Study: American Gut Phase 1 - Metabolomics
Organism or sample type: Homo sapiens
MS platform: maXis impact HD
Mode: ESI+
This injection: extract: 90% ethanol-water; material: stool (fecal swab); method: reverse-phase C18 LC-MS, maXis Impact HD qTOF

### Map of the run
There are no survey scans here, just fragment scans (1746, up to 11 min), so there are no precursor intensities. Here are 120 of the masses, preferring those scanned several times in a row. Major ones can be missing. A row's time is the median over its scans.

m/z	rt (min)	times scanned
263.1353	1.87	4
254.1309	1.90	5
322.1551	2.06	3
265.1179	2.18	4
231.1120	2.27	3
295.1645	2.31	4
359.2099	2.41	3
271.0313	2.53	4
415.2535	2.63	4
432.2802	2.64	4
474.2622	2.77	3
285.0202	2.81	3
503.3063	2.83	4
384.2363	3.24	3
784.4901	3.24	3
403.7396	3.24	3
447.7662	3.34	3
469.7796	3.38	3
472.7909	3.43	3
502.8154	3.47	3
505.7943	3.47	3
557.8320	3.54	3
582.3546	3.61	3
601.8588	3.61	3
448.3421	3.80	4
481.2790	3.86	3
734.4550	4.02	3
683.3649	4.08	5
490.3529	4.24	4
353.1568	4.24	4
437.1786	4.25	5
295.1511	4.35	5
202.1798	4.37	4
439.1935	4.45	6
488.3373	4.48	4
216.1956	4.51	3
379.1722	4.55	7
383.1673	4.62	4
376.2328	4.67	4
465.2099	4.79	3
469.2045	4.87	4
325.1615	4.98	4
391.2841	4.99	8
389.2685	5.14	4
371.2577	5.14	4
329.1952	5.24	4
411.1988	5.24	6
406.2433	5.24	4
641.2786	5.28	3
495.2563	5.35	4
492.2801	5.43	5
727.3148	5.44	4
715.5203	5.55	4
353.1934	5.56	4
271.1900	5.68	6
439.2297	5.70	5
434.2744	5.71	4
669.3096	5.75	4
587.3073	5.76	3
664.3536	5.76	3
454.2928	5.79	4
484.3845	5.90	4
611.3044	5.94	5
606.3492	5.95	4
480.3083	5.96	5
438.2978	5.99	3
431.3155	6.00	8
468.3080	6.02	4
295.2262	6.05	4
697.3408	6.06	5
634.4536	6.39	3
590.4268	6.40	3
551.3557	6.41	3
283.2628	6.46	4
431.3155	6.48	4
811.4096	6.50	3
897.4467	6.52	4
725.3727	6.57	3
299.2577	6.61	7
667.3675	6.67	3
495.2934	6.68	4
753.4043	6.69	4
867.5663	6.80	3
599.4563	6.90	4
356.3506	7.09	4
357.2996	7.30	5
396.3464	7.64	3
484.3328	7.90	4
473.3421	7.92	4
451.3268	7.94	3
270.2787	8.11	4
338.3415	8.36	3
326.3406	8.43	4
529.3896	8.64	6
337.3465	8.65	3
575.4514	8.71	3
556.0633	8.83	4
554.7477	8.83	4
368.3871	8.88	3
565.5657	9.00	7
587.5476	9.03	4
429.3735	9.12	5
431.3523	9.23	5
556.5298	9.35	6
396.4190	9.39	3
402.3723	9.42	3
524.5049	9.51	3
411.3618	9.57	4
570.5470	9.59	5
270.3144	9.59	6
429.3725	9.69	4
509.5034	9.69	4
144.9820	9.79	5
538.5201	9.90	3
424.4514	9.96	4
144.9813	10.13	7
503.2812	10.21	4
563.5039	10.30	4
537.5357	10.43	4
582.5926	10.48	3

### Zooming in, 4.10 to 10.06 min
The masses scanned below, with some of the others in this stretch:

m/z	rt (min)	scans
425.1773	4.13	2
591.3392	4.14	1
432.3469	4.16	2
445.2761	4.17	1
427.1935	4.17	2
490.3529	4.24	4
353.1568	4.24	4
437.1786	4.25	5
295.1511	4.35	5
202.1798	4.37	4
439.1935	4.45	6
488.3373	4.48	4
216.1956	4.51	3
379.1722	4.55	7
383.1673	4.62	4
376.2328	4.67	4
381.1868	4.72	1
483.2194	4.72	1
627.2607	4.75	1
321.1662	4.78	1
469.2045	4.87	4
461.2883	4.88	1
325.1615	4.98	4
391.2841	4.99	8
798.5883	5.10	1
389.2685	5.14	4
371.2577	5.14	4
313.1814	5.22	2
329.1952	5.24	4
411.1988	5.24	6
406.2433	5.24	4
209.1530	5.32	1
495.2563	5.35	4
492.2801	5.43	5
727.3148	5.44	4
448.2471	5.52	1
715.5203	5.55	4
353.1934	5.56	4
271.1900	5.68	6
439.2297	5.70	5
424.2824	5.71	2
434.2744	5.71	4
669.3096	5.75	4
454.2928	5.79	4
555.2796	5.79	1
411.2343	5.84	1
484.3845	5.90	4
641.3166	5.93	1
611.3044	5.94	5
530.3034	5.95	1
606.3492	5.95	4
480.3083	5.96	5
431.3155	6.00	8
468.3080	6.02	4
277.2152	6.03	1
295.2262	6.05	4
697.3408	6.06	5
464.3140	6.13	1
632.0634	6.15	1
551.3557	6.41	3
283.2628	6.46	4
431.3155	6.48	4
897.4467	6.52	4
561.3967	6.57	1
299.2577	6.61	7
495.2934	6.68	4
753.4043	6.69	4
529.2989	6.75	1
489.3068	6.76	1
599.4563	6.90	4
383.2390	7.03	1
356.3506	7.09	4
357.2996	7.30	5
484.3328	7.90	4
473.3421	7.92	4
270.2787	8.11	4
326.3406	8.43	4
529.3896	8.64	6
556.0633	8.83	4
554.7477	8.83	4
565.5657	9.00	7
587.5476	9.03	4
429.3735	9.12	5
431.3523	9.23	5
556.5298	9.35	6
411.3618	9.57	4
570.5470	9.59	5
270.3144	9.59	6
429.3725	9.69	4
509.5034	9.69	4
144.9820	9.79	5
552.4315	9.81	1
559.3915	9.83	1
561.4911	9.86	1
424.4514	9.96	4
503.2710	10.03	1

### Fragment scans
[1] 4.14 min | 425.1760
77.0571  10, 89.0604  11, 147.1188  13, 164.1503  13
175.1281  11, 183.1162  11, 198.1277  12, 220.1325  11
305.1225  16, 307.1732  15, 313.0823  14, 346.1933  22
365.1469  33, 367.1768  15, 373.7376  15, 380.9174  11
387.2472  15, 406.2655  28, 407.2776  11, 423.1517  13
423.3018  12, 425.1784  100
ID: Tentative composition C19H30NaO9+. A better scan would help confirm this.

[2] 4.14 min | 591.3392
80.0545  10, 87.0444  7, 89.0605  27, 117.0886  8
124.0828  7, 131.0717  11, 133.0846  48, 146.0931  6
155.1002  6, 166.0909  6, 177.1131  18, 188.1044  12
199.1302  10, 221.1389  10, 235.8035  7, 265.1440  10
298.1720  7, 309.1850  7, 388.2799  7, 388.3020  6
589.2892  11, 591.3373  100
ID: Small ions: 89.0605 C4H9O2+, 87.0444 C4H7O2+. Often a marker: 89.0605 (polyethylene glycol unit); isomers are possible. Formula: undetermined. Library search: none.

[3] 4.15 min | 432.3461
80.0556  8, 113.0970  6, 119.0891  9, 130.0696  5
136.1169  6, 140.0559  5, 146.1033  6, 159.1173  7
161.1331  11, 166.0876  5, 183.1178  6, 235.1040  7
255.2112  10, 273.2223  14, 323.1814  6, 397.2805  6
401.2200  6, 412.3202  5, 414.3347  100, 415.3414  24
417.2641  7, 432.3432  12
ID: The ion is C27H46NO3+.
Assigned peaks:
  432.3432: C27H46NO3+ (precursor)
  414.3347: C27H44NO2+ (loss of H2O)
  273.2223: C19H29O+
  255.2112: C19H27+
  183.1178: C14H15+
  161.1331: C12H17+
  159.1173: C12H15+
  113.0970: C7H13O+

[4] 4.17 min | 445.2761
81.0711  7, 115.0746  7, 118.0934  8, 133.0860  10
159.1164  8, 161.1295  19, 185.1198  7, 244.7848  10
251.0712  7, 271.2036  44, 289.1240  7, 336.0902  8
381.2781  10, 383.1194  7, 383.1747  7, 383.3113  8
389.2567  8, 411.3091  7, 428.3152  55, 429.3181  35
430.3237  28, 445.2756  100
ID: Small ions: 159.1164 C12H15+, 133.0860 C6H13O3+. Often a marker: 133.0860 (polyethylene glycol unit); isomers are possible. Formula: undetermined. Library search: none.

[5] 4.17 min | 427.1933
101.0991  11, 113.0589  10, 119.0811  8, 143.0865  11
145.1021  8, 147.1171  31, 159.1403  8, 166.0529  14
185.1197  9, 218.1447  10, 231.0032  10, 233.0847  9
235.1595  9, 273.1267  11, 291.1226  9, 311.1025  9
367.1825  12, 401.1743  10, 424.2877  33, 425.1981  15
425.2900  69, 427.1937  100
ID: Small ions: 147.1171 C11H15+, 119.0811 C4H11N2O2+. Formula: undetermined. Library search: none.

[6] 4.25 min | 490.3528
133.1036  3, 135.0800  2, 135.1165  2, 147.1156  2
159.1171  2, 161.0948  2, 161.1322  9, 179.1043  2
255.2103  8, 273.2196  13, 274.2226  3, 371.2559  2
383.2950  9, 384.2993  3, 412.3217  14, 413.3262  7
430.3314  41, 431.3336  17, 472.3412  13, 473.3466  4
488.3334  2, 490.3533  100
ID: C29H48NO5+; most likely C29H47NO5 as [M+H]+. No structure assigned.
Possible structures for C29H47NO5 [M+H]+ (probability):
  15% CC(=O)OC1CC(CO)CNC12OC1CC3C4CCC5CC(O)CCC5(C)C4CCC3(C)C1C2C (in silico)
  3% CC(=O)OC1CCC2(C)C(CCC3C2CCC2(C)C3CC3OC4(NCC(CO)CC4O)C(C)C32)C1 (in silico)
  82% something else
Assigned peaks:
  490.3533: C29H48NO5+ (precursor)
  472.3412: C29H46NO4+ (loss of H2O)
  430.3314: C27H44NO3+ (loss of C2H4O2)
  412.3217: C27H42NO2+ (loss of C2H6O3)
  383.2950: C26H39O2+
  371.2559: C24H35O3+
  273.2196: C19H29O+
  255.2103: C19H27+
  161.1322: C12H17+
  159.1171: C12H15+
  135.1165: C10H15+
  135.0800: C9H11O+

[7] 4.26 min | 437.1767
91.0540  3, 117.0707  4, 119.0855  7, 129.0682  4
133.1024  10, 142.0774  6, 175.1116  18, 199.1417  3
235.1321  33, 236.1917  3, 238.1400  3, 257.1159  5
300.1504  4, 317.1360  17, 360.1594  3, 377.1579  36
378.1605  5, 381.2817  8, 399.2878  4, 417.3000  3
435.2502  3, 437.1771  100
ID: C20H30NaO9+; most likely C20H30O9 as [M+Na]+. No structure assigned.
Possible structures for C20H30O9 [M+Na]+ (probability):
  11% C=C(CCOC(C)=O)CC1CC(OC(C)=O)C(OC(C)=O)C(CCOC(C)=O)O1
  9% CC(=O)OC(C)CC(CC(CC1CC2CC(CC(=O)O2)O1)OC(C)=O)OC(C)=O (in silico)
  5% CC(=O)OC(C)CC(CC(CC1CC(OC(C)=O)C=CO1)OC(C)=O)OC(C)=O (in silico)
  4% C=CC(CC(COC(C)=O)OC(C)=O)OC(C=C)CC(COC(C)=O)OC(C)=O
  71% something else
Assigned peaks:
  437.1771: C20H30NaO9+ (precursor)
  377.1579: C18H26NaO7+ (loss of C2H4O2)
  317.1360: C16H22NaO5+
  257.1159: C14H18NaO3+
  235.1321: C14H19O3+
  175.1116: C12H15O+
  142.0774: C11H10+•
  119.0855: C9H11+
  117.0707: C9H9+
  91.0540: C7H7+

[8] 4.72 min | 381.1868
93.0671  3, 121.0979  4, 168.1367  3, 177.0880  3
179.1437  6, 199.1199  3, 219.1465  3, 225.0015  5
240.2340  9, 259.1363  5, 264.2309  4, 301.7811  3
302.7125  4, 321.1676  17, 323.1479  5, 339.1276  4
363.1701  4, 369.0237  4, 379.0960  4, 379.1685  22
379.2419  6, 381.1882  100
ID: Tentative composition C18H30NaO7+. A better scan would help confirm this.

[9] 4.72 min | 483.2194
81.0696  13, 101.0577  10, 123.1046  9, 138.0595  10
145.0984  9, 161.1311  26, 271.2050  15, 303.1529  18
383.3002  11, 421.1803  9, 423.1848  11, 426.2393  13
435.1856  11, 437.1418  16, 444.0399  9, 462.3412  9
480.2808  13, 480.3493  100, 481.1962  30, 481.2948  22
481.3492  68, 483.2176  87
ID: Small ions: 81.0696 C6H9+. Formula: undetermined. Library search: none.

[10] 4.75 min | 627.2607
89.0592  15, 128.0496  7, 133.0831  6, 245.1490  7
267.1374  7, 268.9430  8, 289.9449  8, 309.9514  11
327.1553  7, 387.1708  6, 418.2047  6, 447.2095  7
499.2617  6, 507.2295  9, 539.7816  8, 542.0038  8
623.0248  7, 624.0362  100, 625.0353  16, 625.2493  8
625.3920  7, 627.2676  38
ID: Small ions: 128.0496 C9H6N+, 89.0592 C4H9O2+. Often a marker: 89.0592 (polyethylene glycol unit); isomers are possible. Formula: undetermined. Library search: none.

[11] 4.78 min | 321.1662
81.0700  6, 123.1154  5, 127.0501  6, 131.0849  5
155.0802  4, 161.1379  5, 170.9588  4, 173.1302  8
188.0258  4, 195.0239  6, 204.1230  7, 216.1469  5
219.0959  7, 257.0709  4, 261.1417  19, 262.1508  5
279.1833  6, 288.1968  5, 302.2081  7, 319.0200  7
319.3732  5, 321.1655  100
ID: The ion is C16H26NaO5+. This ion alone may not settle the call.

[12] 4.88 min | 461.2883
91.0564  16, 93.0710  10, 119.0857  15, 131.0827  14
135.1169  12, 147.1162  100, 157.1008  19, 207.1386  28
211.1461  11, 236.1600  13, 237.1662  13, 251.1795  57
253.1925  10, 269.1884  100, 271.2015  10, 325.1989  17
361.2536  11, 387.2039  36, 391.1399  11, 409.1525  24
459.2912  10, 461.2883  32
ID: Tentative composition C27H41O6+.
Possible structures for C27H40O6 [M+H]+ (probability):
  10% C=C1COC2(OC3CC4C5CC=C6CC(O)CC(O)C6(C)C5CCC4(C)C3C2C)C(O)C1O
  90% something else
Assigned peaks:
  461.2883: C27H41O6+ (precursor)
  361.2536: C26H33O+
  325.1989: C18H29O5+
  269.1884: C19H25O+
  251.1795: C19H23+
  207.1386: C13H19O2+
  157.1008: C12H13+
  147.1162: C11H15+
  135.1169: C10H15+
  119.0857: C9H11+

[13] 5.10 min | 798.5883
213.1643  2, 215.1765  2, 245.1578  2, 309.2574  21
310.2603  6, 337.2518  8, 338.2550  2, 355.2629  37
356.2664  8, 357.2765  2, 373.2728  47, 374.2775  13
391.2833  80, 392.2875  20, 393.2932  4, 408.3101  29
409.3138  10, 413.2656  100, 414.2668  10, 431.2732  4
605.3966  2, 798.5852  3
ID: The ion is C48H80NO8+. This ion alone may not settle the call.
Assigned peaks:
  798.5852: C48H80NO8+ (precursor)
  431.2732: C33H35+
  408.3101: C24H42NO4+
  391.2833: C24H39O4+
  373.2728: C24H37O3+
  355.2629: C24H35O2+
  337.2518: C24H33O+
  309.2574: C23H33+

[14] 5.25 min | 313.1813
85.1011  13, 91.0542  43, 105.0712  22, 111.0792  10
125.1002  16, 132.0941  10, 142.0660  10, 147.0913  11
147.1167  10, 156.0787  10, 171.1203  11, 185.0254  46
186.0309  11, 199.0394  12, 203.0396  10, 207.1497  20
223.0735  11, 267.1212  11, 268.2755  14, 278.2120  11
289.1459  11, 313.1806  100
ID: Small ions: 147.1167 C11H15+, 91.0542 C7H7+, 85.1011 C6H13+. Often a marker: 91.0542 (benzyl or tropylium); isomers are possible. Formula: undetermined. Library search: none.

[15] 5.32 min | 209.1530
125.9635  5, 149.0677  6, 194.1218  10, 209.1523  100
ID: Tentative composition C13H21O2+.

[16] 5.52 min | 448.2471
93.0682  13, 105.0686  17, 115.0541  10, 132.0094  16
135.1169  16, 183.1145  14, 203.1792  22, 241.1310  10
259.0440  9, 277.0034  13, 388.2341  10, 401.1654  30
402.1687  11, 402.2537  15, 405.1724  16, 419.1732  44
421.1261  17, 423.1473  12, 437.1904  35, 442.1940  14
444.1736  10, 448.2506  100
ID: Small ions: 135.1169 C10H15+, 115.0541 C9H7+. Formula: undetermined. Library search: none.

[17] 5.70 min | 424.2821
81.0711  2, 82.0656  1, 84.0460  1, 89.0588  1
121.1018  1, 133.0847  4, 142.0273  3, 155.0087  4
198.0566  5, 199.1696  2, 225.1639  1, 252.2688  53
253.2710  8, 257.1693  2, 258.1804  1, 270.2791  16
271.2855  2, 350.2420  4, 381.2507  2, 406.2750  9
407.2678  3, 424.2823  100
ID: A weak lead: LPE O-15:1, C20H42NO6P, [M+H]+. A better scan would help confirm this.
Assigned peaks:
  424.2823: C20H43NO6P+ (precursor)
  270.2791: C17H36NO+
  252.2688: C17H34N+
  199.1696: C12H23O2+

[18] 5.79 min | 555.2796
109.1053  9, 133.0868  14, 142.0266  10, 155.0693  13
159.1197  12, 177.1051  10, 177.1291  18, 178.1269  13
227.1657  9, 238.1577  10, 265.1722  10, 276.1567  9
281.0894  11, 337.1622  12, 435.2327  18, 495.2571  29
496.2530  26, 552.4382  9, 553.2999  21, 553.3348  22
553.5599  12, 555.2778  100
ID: Tentative composition C29H39N4O7+. This spectrum alone may not be enough to confirm it.

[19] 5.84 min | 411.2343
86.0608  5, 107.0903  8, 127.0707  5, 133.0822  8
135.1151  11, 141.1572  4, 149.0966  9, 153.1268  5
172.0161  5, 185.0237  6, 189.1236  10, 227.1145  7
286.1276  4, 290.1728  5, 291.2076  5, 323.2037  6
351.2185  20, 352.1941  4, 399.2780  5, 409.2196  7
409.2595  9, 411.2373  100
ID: Small ions: 149.0966 C10H13O+, 86.0608 C4H8NO+. Formula: undetermined. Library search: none.

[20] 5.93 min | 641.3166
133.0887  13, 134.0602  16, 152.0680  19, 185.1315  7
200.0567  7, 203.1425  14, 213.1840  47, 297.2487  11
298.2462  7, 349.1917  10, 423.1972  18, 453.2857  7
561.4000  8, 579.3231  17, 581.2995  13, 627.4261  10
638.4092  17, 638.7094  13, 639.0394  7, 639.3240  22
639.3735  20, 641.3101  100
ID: Tentative composition C30H50NaO13+. A better scan would help confirm this.

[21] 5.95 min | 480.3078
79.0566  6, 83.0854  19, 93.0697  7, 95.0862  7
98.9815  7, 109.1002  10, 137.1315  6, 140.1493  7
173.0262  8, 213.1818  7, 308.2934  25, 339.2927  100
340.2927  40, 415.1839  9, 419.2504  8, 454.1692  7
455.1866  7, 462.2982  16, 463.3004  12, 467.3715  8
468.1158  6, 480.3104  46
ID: The ion is C23H47NO7P+.

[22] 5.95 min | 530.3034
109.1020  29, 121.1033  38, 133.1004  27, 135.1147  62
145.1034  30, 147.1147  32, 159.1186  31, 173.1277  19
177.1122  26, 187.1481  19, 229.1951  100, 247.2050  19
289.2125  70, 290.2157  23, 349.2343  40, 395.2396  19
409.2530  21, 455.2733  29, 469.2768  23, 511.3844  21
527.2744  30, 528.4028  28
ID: Neutral losses: C2H5NO2 to 455.2733. Small ions: 133.1004 C10H13+, 109.1020 C8H13+. Formula: undetermined. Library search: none.

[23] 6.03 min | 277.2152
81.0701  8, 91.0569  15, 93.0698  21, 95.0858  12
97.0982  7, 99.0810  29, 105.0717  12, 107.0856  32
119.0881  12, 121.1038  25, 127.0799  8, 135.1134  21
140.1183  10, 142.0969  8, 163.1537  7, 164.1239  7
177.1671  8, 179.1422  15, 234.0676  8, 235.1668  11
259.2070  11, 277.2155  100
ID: The ion is C18H29O2+.

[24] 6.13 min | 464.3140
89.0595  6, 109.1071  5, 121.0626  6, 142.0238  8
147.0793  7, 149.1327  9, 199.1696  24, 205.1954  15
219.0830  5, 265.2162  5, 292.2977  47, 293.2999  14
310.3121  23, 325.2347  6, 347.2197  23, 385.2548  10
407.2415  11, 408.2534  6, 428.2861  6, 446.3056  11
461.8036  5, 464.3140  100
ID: Tentative composition C23H47NO6P+.

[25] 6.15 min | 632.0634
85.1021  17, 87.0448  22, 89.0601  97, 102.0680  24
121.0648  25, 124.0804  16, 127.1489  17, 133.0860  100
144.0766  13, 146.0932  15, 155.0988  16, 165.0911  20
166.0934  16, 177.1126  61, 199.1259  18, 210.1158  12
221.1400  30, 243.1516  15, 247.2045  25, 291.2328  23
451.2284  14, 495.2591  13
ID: Small ions: 127.1489 C9H19+, 89.0601 C4H9O2+, 87.0448 C4H7O2+, 85.1021 C6H13+. Often a marker: 89.0601 (polyethylene glycol unit); isomers are possible. Formula: undetermined. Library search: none.

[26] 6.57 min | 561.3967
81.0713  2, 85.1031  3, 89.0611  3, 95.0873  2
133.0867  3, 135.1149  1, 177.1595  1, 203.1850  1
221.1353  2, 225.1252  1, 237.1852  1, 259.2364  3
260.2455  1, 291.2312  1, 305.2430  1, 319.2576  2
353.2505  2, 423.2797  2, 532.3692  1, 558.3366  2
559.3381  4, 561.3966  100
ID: Tentative composition C28H58NaO9+. A better scan would help confirm this.

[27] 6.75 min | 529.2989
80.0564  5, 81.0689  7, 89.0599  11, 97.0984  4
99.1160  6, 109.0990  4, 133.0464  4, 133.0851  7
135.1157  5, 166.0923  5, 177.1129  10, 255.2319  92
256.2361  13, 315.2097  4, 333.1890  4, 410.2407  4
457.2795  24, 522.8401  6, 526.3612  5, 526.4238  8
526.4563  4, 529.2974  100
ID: Small ions: 99.1160 C7H15+, 89.0599 C4H9O2+, 81.0689 C6H9+. Formula: undetermined. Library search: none.

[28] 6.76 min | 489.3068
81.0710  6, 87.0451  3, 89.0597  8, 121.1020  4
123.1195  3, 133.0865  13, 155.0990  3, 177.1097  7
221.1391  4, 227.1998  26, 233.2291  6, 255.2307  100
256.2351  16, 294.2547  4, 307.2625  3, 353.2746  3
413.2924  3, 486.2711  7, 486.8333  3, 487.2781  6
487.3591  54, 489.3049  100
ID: Tentative composition C25H45O9+. This spectrum alone may not be enough to confirm it.
Assigned peaks:
  489.3049: C25H45O9+ (precursor)
  255.2307: C16H31O2+
  227.1998: C14H27O2+
  221.1391: C10H21O5+
  133.0865: C6H13O3+
  121.1020: C9H13+
  89.0597: C4H9O2+

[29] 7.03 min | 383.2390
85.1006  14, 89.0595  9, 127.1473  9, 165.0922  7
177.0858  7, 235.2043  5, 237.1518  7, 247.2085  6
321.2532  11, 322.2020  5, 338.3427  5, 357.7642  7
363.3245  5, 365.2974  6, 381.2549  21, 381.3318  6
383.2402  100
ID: Tentative composition C19H36NaO6+. This ion alone may not settle the call.

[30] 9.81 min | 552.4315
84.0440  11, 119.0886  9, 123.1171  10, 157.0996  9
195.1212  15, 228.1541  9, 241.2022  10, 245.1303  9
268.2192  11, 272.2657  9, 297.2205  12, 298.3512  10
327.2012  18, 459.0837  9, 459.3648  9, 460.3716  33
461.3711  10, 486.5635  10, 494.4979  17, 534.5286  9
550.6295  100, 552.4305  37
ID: Small ions: 123.1171 C9H15+, 84.0440 C4H6NO+. Formula: undetermined. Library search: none.

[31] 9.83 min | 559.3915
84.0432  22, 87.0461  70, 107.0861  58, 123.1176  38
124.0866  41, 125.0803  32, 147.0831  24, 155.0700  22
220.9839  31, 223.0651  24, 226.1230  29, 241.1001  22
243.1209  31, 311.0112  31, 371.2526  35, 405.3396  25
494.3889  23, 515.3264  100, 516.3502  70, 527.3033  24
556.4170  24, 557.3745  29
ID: Small ions: 124.0866 C6H10N3+, 123.1176 C9H15+, 107.0861 C8H11+. Formula: undetermined. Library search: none.

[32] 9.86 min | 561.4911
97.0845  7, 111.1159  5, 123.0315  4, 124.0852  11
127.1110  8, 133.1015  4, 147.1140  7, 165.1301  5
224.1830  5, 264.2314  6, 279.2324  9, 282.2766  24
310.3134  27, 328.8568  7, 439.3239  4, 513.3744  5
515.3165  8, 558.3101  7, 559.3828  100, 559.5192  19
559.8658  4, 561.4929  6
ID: The ion is C36H65O4+. A better scan would help confirm this. Some main peaks are unassigned, so the spectrum may be mixed.

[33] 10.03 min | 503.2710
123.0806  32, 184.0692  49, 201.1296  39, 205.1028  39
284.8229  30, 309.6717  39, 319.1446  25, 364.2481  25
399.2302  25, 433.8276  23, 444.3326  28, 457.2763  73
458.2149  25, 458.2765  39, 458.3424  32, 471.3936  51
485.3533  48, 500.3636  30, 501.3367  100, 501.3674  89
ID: Neutral losses: C2H7N to 458.2149. Small ions: 123.0806 C8H11O+. Formula: undetermined. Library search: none.

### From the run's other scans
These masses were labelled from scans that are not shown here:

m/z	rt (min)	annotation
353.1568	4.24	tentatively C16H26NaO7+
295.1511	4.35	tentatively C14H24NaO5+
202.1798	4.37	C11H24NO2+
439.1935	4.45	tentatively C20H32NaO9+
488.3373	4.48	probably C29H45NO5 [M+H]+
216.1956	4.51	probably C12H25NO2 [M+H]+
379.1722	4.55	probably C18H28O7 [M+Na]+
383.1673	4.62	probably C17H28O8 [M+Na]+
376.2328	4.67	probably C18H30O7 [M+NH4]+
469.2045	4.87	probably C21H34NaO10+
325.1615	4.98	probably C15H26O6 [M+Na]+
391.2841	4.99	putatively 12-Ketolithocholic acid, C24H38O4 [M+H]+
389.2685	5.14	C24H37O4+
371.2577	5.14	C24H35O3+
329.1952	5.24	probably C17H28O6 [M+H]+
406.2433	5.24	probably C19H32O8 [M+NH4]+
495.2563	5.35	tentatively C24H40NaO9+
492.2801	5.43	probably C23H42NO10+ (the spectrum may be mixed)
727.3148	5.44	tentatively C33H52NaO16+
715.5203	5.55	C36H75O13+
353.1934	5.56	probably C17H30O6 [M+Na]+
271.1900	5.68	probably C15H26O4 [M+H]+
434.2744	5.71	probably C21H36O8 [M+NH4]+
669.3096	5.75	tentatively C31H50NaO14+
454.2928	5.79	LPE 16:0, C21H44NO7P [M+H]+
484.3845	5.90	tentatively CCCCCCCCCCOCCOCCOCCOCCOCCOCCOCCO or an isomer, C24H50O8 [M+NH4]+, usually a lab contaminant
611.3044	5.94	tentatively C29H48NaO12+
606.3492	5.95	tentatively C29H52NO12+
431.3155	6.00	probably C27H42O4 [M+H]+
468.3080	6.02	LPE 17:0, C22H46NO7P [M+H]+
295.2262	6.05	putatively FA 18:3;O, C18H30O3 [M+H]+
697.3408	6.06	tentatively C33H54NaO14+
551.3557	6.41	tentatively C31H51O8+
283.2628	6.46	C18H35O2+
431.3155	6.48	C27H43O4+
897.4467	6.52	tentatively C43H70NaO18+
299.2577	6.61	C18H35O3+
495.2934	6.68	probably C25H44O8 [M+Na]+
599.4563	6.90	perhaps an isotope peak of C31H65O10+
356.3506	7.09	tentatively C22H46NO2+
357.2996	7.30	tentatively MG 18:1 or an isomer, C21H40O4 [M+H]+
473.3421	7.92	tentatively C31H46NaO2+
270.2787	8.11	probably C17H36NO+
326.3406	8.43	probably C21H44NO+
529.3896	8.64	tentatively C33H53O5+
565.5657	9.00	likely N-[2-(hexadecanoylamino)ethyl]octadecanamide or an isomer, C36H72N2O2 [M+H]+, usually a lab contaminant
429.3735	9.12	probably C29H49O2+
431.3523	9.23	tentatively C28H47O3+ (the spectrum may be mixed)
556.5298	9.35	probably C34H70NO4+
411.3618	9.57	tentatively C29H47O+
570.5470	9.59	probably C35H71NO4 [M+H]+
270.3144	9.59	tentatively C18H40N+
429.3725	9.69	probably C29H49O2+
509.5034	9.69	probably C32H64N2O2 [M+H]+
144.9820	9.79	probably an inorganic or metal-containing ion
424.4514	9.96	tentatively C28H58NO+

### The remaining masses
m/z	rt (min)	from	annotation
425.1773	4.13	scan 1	tentatively C19H30NaO9+
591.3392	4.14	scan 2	not assigned
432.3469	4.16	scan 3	C27H46NO3+
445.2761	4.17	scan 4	not assigned
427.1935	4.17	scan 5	not assigned
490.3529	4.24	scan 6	probably C29H47NO5 [M+H]+
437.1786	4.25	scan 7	probably C20H30O9 [M+Na]+
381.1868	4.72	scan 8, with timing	probably [M+Na]+ of the molecule that gives 376.2328 (C18H30O7)
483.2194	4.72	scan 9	not assigned
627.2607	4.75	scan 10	not assigned
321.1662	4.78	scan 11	probably C16H26NaO5+
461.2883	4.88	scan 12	tentatively C27H41O6+
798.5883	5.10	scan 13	probably C48H80NO8+
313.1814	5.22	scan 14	not assigned
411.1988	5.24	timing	probably [M+Na]+ of the molecule that gives 406.2433 (C19H32O8)
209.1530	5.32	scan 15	tentatively C13H21O2+
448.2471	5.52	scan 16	not assigned
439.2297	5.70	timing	probably [M+Na]+ of the molecule that gives 434.2744 (C21H36O8)
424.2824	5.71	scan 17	tentatively LPE O-15:1, C20H42NO6P [M+H]+
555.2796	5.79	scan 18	tentatively C29H39N4O7+
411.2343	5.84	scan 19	not assigned
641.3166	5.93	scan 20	tentatively C30H50NaO13+
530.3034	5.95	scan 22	not assigned
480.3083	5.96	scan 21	probably C23H47NO7P+
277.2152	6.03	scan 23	probably C18H29O2+
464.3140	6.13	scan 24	tentatively C23H47NO6P+
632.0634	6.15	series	likely an ethoxylated polymer, in a series 44.026 Da apart in neutral mass
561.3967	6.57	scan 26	tentatively C28H58NaO9+
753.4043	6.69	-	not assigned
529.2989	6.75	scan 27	not assigned
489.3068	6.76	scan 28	tentatively C25H45O9+
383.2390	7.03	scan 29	tentatively C19H36NaO6+
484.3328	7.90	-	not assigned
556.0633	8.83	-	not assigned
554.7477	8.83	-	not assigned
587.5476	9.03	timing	probably [M+Na]+ of the molecule that gives 565.5657 (likely N-[2-(hexadecanoylamino)ethyl]octadecanamide or an isomer), usually a lab contaminant
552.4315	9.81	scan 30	not assigned
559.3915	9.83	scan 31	not assigned
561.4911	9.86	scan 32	probably C36H65O4+ (the spectrum may be mixed)
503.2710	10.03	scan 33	not assigned

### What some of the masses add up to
- At 4.67 min, 2 masses probably come from one molecule, C18H30O7: 376.2328 [M+NH4]+ and 381.1868 [M+Na]+.
- At 5.24 min, 2 masses probably come from one molecule, C19H32O8: 406.2433 [M+NH4]+ and 411.1988 [M+Na]+.
- At 5.71 min, 2 masses probably come from one molecule, C21H36O8: 434.2744 [M+NH4]+ and 439.2297 [M+Na]+.
- At 9.00 min, 2 masses probably come from one molecule, likely N-[2-(hexadecanoylamino)ethyl]octadecanamide or an isomer (C36H72N2O2), usually a lab contaminant: 565.5657 [M+H]+ and 587.5476 [M+Na]+.